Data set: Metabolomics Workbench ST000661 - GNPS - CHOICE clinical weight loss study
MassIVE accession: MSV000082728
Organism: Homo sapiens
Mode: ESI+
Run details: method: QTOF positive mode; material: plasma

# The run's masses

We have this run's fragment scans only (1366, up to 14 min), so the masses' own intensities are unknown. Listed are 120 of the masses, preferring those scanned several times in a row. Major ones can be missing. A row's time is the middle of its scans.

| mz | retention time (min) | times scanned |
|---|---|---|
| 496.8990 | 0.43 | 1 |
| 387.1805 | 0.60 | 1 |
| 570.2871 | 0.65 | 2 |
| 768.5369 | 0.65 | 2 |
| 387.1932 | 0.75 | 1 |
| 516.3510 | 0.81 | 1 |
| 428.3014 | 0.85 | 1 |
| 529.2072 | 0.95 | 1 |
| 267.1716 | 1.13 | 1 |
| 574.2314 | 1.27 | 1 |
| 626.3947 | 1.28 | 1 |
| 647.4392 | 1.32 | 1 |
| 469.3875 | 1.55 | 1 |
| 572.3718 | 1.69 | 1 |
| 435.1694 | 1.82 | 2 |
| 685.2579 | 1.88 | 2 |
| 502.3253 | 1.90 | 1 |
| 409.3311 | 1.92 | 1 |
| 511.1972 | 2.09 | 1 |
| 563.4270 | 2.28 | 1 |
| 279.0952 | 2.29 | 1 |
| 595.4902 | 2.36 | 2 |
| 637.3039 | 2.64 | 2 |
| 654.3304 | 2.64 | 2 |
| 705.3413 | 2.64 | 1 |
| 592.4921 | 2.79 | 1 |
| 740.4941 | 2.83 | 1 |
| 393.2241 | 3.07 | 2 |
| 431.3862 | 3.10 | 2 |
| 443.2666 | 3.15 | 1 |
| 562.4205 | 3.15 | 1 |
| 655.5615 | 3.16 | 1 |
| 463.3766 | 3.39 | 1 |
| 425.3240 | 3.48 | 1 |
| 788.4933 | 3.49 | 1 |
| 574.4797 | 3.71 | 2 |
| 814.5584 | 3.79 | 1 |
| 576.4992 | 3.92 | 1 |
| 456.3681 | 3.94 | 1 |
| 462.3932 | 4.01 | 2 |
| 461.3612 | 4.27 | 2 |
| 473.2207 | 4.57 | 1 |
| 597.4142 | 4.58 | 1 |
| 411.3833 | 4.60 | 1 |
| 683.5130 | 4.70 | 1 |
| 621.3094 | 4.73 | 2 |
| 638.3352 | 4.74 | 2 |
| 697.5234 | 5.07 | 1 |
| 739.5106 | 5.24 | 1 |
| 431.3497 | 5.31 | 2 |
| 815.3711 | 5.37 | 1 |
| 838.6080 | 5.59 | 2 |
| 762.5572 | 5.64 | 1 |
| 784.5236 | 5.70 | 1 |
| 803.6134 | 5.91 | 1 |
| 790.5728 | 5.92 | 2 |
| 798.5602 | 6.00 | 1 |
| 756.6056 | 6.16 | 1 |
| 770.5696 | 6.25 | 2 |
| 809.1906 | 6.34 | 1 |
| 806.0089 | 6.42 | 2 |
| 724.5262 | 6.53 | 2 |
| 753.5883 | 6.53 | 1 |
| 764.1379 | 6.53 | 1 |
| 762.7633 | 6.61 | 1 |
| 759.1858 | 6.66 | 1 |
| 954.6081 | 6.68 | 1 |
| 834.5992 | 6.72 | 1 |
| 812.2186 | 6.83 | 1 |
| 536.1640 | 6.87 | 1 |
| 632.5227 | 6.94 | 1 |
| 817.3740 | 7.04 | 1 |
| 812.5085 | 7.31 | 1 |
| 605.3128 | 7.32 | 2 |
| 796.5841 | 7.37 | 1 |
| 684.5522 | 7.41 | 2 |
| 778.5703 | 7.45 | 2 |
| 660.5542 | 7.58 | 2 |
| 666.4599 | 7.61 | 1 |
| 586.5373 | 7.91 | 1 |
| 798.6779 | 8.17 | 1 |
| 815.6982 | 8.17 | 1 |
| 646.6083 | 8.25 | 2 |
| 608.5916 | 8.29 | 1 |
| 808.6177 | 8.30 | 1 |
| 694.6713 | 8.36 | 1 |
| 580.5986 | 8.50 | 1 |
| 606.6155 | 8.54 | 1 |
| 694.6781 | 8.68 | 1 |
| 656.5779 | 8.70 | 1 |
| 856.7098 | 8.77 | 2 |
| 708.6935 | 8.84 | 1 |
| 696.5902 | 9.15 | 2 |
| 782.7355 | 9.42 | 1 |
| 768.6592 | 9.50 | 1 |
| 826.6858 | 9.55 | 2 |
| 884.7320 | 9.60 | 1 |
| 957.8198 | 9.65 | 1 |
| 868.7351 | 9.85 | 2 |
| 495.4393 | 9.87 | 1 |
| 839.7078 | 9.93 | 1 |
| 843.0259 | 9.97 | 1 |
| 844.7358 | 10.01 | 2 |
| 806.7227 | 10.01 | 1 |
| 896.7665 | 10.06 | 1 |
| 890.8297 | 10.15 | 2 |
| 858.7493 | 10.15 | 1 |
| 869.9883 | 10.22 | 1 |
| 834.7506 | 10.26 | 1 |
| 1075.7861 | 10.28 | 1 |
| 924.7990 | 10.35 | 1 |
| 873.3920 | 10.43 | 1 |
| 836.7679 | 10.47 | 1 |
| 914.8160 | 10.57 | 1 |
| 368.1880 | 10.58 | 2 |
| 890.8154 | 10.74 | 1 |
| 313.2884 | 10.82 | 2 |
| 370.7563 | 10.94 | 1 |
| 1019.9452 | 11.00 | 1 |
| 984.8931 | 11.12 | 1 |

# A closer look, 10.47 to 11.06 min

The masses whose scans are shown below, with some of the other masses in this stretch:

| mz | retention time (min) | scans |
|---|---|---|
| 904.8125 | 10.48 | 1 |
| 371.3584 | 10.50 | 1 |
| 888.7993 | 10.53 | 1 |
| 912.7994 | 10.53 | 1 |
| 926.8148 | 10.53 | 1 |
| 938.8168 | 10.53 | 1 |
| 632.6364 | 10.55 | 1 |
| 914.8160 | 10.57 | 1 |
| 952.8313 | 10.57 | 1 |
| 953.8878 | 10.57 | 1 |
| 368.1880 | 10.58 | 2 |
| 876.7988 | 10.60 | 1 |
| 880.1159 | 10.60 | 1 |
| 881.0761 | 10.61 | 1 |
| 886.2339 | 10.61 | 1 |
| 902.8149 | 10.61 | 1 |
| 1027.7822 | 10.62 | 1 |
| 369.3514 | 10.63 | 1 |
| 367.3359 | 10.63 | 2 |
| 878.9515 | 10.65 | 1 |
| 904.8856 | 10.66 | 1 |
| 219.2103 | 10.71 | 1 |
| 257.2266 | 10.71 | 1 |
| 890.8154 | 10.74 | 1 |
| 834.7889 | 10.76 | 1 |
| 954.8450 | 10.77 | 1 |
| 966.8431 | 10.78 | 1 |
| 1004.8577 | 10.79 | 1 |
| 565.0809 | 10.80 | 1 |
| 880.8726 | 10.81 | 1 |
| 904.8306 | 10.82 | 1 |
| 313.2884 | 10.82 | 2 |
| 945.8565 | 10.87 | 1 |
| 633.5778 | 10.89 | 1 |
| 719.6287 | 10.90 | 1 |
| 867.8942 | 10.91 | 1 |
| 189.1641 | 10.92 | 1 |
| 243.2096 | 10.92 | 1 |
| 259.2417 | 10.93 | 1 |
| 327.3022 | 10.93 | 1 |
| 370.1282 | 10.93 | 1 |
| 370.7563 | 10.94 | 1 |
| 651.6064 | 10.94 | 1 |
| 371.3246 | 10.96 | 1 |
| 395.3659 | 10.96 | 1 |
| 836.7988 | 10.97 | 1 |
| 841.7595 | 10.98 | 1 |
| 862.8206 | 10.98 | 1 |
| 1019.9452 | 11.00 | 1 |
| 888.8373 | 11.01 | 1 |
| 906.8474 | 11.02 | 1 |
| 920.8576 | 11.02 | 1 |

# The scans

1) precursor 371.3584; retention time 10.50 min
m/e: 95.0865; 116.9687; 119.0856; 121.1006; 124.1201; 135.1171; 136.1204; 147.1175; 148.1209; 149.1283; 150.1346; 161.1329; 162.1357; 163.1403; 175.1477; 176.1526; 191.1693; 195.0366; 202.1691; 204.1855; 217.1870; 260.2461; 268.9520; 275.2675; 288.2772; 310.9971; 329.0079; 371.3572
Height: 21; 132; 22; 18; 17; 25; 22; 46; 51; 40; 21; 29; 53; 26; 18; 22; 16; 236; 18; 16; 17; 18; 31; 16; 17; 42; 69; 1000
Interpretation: By mass alone: 161.1329 C12H17+, 149.1283 C6H17N2O2+, 147.1175 C11H15+, 135.1171 C10H15+, 121.1006 C9H13+, 119.0856 C9H11+, 95.0865 C7H11+. No confident formula. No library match.

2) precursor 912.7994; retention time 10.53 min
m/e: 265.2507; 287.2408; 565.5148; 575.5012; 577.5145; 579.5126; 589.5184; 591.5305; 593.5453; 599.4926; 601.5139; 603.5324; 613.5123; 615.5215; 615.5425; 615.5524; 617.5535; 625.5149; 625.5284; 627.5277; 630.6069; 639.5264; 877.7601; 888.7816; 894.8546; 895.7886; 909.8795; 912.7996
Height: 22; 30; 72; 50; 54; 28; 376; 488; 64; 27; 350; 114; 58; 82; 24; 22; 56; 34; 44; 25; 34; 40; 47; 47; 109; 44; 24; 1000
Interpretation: Composition C58H106NO6+; not identified further.

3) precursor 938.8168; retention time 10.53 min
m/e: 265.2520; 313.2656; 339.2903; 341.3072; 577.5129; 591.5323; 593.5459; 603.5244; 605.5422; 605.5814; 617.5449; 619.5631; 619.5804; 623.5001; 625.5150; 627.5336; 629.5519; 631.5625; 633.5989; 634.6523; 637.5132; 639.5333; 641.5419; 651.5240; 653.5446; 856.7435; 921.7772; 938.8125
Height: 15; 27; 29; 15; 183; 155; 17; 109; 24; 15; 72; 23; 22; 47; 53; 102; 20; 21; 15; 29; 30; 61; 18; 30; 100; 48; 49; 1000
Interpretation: Composition C60H108NO6+; not identified further. Confidence 0.97. Class: Glycerolipids.
Peaks:
938.8125 C60H108NO6+ precursor
856.7435 C54H98NO6+
651.5240 C42H69NO4+•
639.5333 C42H71O4+
634.6523 C42H84NO2+
633.5989 C45H77O+
629.5519 C41H73O4+
627.5336 C41H71O4+
619.5804 C44H75O+
619.5631 C40H75O4+
603.5244 C38H69NO4+•
591.5323 C38H71O4+
339.2903 C21H39O3+
265.2520 C18H33O+

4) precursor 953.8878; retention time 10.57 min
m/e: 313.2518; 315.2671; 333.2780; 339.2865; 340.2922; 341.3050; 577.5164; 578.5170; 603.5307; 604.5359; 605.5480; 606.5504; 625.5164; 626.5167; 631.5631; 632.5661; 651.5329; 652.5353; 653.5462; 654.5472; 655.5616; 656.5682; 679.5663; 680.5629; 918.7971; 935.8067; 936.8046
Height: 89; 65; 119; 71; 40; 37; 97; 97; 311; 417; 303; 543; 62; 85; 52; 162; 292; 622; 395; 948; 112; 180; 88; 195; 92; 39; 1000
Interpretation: Tentative composition C63H117O5+.

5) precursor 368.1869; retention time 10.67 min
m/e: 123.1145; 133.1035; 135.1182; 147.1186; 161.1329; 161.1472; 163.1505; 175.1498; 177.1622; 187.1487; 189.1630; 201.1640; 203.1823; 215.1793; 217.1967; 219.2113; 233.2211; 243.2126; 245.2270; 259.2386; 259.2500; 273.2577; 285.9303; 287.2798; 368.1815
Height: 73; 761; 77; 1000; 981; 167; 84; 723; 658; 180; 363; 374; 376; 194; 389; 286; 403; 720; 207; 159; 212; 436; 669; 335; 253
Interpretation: Tentative composition C22H26NO4+. A better scan would help confirm this. Some main peaks are unassigned, so the spectrum may be mixed.

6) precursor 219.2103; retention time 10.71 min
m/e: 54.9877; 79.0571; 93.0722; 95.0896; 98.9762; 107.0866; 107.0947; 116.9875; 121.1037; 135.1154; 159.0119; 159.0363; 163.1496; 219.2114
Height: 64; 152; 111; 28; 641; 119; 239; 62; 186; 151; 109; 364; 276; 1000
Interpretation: Tentative composition C16H27+. A better scan would help confirm this.

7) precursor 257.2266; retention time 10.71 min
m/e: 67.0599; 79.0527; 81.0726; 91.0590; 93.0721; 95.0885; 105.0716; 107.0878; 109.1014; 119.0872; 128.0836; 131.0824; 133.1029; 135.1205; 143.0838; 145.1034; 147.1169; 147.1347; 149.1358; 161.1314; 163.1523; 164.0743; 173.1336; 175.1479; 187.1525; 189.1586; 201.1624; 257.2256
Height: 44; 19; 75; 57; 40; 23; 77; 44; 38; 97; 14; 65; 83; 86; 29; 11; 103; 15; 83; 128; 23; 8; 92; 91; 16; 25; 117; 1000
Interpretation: Composition C19H29+; not identified further. A better scan would help confirm this.

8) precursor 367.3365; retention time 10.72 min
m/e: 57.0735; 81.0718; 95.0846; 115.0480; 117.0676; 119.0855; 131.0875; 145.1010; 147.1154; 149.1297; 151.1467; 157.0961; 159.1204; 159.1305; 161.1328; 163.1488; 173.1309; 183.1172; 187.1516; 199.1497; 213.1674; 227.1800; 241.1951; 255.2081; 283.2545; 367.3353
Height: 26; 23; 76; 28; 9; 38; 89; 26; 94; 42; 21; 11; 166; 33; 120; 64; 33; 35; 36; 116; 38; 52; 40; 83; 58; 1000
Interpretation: Composition C27H43+; not identified further. A better scan would help confirm this.

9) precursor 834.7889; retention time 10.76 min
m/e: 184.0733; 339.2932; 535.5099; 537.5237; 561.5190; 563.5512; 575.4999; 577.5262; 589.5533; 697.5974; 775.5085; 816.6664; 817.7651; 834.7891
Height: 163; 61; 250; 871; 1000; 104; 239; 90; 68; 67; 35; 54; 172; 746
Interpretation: Tentative composition C53H104NO5+. Confidence 0.89. Class: Glycerolipids. A better scan would help confirm this.
Peaks:
834.7891 C53H104NO5+ precursor
817.7651 C53H101O5+
589.5533 C39H73O3+
537.5237 C35H69O3+
535.5099 C35H67O3+

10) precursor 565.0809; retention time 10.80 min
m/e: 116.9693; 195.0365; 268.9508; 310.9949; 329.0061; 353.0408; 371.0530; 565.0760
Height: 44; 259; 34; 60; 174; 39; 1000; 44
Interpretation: Ranked ion formulas (unconfirmed): C16H27N2O16P2+ 0.35. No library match.

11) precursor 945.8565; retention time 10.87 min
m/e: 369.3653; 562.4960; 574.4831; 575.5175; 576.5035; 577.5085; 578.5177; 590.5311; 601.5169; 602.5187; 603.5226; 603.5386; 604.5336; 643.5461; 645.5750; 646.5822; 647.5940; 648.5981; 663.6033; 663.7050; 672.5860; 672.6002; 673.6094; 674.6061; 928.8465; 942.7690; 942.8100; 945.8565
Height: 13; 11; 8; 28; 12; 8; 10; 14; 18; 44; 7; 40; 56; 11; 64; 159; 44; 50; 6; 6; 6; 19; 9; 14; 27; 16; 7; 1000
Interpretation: Composition C59H113N2O6+; not identified further. This ion alone may not settle the call.

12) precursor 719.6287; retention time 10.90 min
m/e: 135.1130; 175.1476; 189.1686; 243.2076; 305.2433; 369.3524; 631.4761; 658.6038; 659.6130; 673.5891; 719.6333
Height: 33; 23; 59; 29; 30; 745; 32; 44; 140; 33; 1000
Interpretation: [M+H]+ of C49H82O3; a weak lead is CCCCCc1oc(CCCCCCCCCCC(=O)OC2CCC3(C)C(=CCC4C3CCC3(C)C(C(C)CCCC(C)C)CCC43)C2)c(C)c1C or something close to it. Confidence 0.51. Class: Steroids and steroid derivatives. A better scan would help confirm this.
Peaks:
719.6333 C49H83O3+ precursor
673.5891 C47H77O2+
659.6130 C47H79O+
369.3524 C27H45+
Ranked candidates for C49H82O3 [M+H]+:
CCCCCc1oc(CCCCCCCCCCC(=O)OC2CCC3(C)C(=CCC4C3CCC3(C)C(C(C)CCCC(C)C)CCC43)C2)c(C)c1C: 0.15
CCCc1oc(CCCCCCCCCCCCC(=O)OC2CCC3(C)C(=CCC4C3CCC3(C)C(C(C)CCCC(C)C)CCC43)C2)c(C)c1C: 0.11
none of these: 0.74

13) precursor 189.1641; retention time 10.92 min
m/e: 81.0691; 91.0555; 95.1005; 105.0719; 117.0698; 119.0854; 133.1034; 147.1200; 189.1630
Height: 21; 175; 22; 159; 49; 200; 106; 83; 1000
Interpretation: Tentative composition C14H21+. Possibly formed in the source.

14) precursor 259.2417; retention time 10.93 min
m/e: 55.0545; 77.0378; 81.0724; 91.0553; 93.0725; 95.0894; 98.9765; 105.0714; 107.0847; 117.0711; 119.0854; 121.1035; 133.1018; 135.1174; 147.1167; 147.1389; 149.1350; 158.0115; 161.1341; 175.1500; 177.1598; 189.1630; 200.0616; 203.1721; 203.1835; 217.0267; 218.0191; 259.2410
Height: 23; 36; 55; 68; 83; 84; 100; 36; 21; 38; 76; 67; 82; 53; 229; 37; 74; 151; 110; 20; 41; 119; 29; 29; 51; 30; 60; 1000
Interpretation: Tentative composition C19H31+. A better scan would help confirm this.

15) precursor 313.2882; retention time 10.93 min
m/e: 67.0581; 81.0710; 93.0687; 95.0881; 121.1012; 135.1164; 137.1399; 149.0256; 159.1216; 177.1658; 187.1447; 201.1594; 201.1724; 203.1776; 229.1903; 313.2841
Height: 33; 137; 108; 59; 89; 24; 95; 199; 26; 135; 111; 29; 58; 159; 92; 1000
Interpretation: By mass alone: 135.1164 C10H15+, 121.1012 C9H13+. No confident formula. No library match.

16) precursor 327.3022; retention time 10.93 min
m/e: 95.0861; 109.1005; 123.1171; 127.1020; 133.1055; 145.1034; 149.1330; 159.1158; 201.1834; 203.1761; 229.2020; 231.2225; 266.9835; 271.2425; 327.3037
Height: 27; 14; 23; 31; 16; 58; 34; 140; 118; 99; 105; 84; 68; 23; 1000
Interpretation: By mass alone: 149.1330 C11H17+, 123.1171 C9H15+, 109.1005 C8H13+, 95.0861 C7H11+. No confident formula. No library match.

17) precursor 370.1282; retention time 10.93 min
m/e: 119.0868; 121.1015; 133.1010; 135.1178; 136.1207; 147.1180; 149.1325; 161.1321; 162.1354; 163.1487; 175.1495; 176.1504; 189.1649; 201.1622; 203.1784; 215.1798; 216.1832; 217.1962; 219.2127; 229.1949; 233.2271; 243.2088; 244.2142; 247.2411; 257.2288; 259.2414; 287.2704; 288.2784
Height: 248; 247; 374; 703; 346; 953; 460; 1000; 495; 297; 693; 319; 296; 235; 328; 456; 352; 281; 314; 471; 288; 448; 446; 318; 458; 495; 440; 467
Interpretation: By mass alone: 163.1487 C12H19+, 161.1321 C12H17+, 149.1325 C11H17+, 133.1010 C10H13+, 121.1015 C9H13+. No confident formula. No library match.

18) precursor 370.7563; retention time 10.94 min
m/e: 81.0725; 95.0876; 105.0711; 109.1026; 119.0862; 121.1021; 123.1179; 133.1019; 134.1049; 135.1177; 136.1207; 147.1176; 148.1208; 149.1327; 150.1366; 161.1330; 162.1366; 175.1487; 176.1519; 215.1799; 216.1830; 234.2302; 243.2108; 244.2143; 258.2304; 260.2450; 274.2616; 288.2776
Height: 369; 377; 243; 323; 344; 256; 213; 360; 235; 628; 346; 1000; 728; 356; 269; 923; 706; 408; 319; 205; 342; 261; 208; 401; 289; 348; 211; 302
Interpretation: By mass alone: 161.1330 C12H17+, 149.1327 C11H17+, 147.1176 C11H15+, 135.1177 C10H15+, 133.1019 C10H13+, 121.1021 C9H13+, 119.0862 C9H11+. No confident formula. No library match.

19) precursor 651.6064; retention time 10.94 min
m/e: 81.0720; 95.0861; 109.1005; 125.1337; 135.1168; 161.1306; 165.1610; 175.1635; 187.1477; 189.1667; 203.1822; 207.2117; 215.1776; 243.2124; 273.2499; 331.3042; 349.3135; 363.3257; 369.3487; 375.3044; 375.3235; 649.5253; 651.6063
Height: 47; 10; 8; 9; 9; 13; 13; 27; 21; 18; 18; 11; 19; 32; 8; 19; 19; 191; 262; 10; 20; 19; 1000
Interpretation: Tentative composition C45H79O2+. A better scan would help confirm this.

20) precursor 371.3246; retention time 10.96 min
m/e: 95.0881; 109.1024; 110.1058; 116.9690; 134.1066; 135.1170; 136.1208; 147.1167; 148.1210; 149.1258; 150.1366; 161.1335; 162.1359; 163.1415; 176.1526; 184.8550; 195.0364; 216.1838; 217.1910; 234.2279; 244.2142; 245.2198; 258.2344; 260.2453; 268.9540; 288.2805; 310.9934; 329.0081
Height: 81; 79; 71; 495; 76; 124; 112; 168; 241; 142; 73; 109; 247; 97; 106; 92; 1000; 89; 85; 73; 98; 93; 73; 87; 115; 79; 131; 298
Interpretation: By mass alone: 161.1335 C12H17+, 147.1167 C11H15+, 135.1170 C10H15+. No confident formula. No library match.

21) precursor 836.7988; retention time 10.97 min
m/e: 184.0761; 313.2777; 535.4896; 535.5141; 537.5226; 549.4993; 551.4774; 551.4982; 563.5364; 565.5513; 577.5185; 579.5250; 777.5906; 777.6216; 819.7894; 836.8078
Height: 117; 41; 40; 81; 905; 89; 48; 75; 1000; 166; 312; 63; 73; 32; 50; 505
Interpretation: Composition C53H106NO5+; not identified further. A better scan would help confirm this.

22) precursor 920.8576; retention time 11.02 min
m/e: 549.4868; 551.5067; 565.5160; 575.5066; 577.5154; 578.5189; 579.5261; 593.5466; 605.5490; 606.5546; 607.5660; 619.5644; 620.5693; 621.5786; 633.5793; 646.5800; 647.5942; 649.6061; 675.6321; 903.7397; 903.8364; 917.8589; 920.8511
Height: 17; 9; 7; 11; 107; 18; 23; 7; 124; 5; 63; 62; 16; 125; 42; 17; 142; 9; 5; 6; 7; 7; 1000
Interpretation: Tentative composition C58H112NO6+.

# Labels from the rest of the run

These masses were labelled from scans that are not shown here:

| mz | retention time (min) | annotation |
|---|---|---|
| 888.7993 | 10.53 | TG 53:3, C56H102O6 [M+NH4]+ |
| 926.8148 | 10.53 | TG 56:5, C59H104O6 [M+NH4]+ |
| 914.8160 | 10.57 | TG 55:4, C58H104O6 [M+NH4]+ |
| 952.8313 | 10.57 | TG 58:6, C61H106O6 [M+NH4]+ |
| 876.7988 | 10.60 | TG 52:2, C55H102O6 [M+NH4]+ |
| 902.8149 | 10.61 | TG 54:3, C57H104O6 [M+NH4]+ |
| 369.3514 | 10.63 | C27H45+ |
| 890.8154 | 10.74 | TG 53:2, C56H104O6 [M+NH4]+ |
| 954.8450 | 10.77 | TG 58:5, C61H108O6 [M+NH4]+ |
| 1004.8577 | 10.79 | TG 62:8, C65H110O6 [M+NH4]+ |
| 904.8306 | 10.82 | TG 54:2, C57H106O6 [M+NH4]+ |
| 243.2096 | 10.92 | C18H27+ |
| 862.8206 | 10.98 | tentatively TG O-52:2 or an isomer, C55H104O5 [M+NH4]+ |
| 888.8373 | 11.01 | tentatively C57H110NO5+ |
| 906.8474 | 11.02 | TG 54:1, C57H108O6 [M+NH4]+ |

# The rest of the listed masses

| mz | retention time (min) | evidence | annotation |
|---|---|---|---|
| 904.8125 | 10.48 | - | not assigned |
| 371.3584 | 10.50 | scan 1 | not assigned |
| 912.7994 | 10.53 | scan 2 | probably C58H106NO6+ |
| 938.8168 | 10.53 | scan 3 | C60H108NO6+ |
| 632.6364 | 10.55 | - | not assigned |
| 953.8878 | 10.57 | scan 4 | tentatively C63H117O5+ |
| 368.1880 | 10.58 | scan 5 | tentatively C22H26NO4+ (the spectrum may be mixed) |
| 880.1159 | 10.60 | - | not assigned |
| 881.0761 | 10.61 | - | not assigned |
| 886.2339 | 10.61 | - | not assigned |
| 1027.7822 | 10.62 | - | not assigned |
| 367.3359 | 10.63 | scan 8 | probably C27H43+ |
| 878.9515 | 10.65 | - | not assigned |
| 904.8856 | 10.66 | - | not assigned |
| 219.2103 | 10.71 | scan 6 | tentatively C16H27+ |
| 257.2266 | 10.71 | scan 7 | probably C19H29+ |
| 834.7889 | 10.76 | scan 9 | tentatively C53H104NO5+ |
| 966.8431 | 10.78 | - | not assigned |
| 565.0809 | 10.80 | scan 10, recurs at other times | not assigned (perhaps background, or a peak's tail) |
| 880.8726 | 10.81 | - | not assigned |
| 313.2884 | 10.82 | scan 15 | not assigned |
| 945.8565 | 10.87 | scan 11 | probably C59H113N2O6+ |
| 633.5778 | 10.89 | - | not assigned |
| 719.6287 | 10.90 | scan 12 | tentatively CCCCCc1oc(CCCCCCCCCCC(=O)OC2CCC3(C)C(=CCC4C3CCC3(C)C(C(C)CCCC(C)C)CCC43)C2)c(C)c1C or an isomer, C49H82O3 [M+H]+ |
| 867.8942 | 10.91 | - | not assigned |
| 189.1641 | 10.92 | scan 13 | tentatively C14H21+ |
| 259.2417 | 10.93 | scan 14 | tentatively C19H31+ |
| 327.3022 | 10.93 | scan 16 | not assigned |
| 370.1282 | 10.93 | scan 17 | not assigned |
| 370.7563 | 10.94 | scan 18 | not assigned |
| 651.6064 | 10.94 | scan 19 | tentatively C45H79O2+ |
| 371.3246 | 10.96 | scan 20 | not assigned |
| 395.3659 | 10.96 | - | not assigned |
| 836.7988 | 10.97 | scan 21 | probably C53H106NO5+ |
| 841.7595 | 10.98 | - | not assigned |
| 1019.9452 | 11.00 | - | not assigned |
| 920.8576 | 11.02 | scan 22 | perhaps an isotope peak of C58H112NO6+ |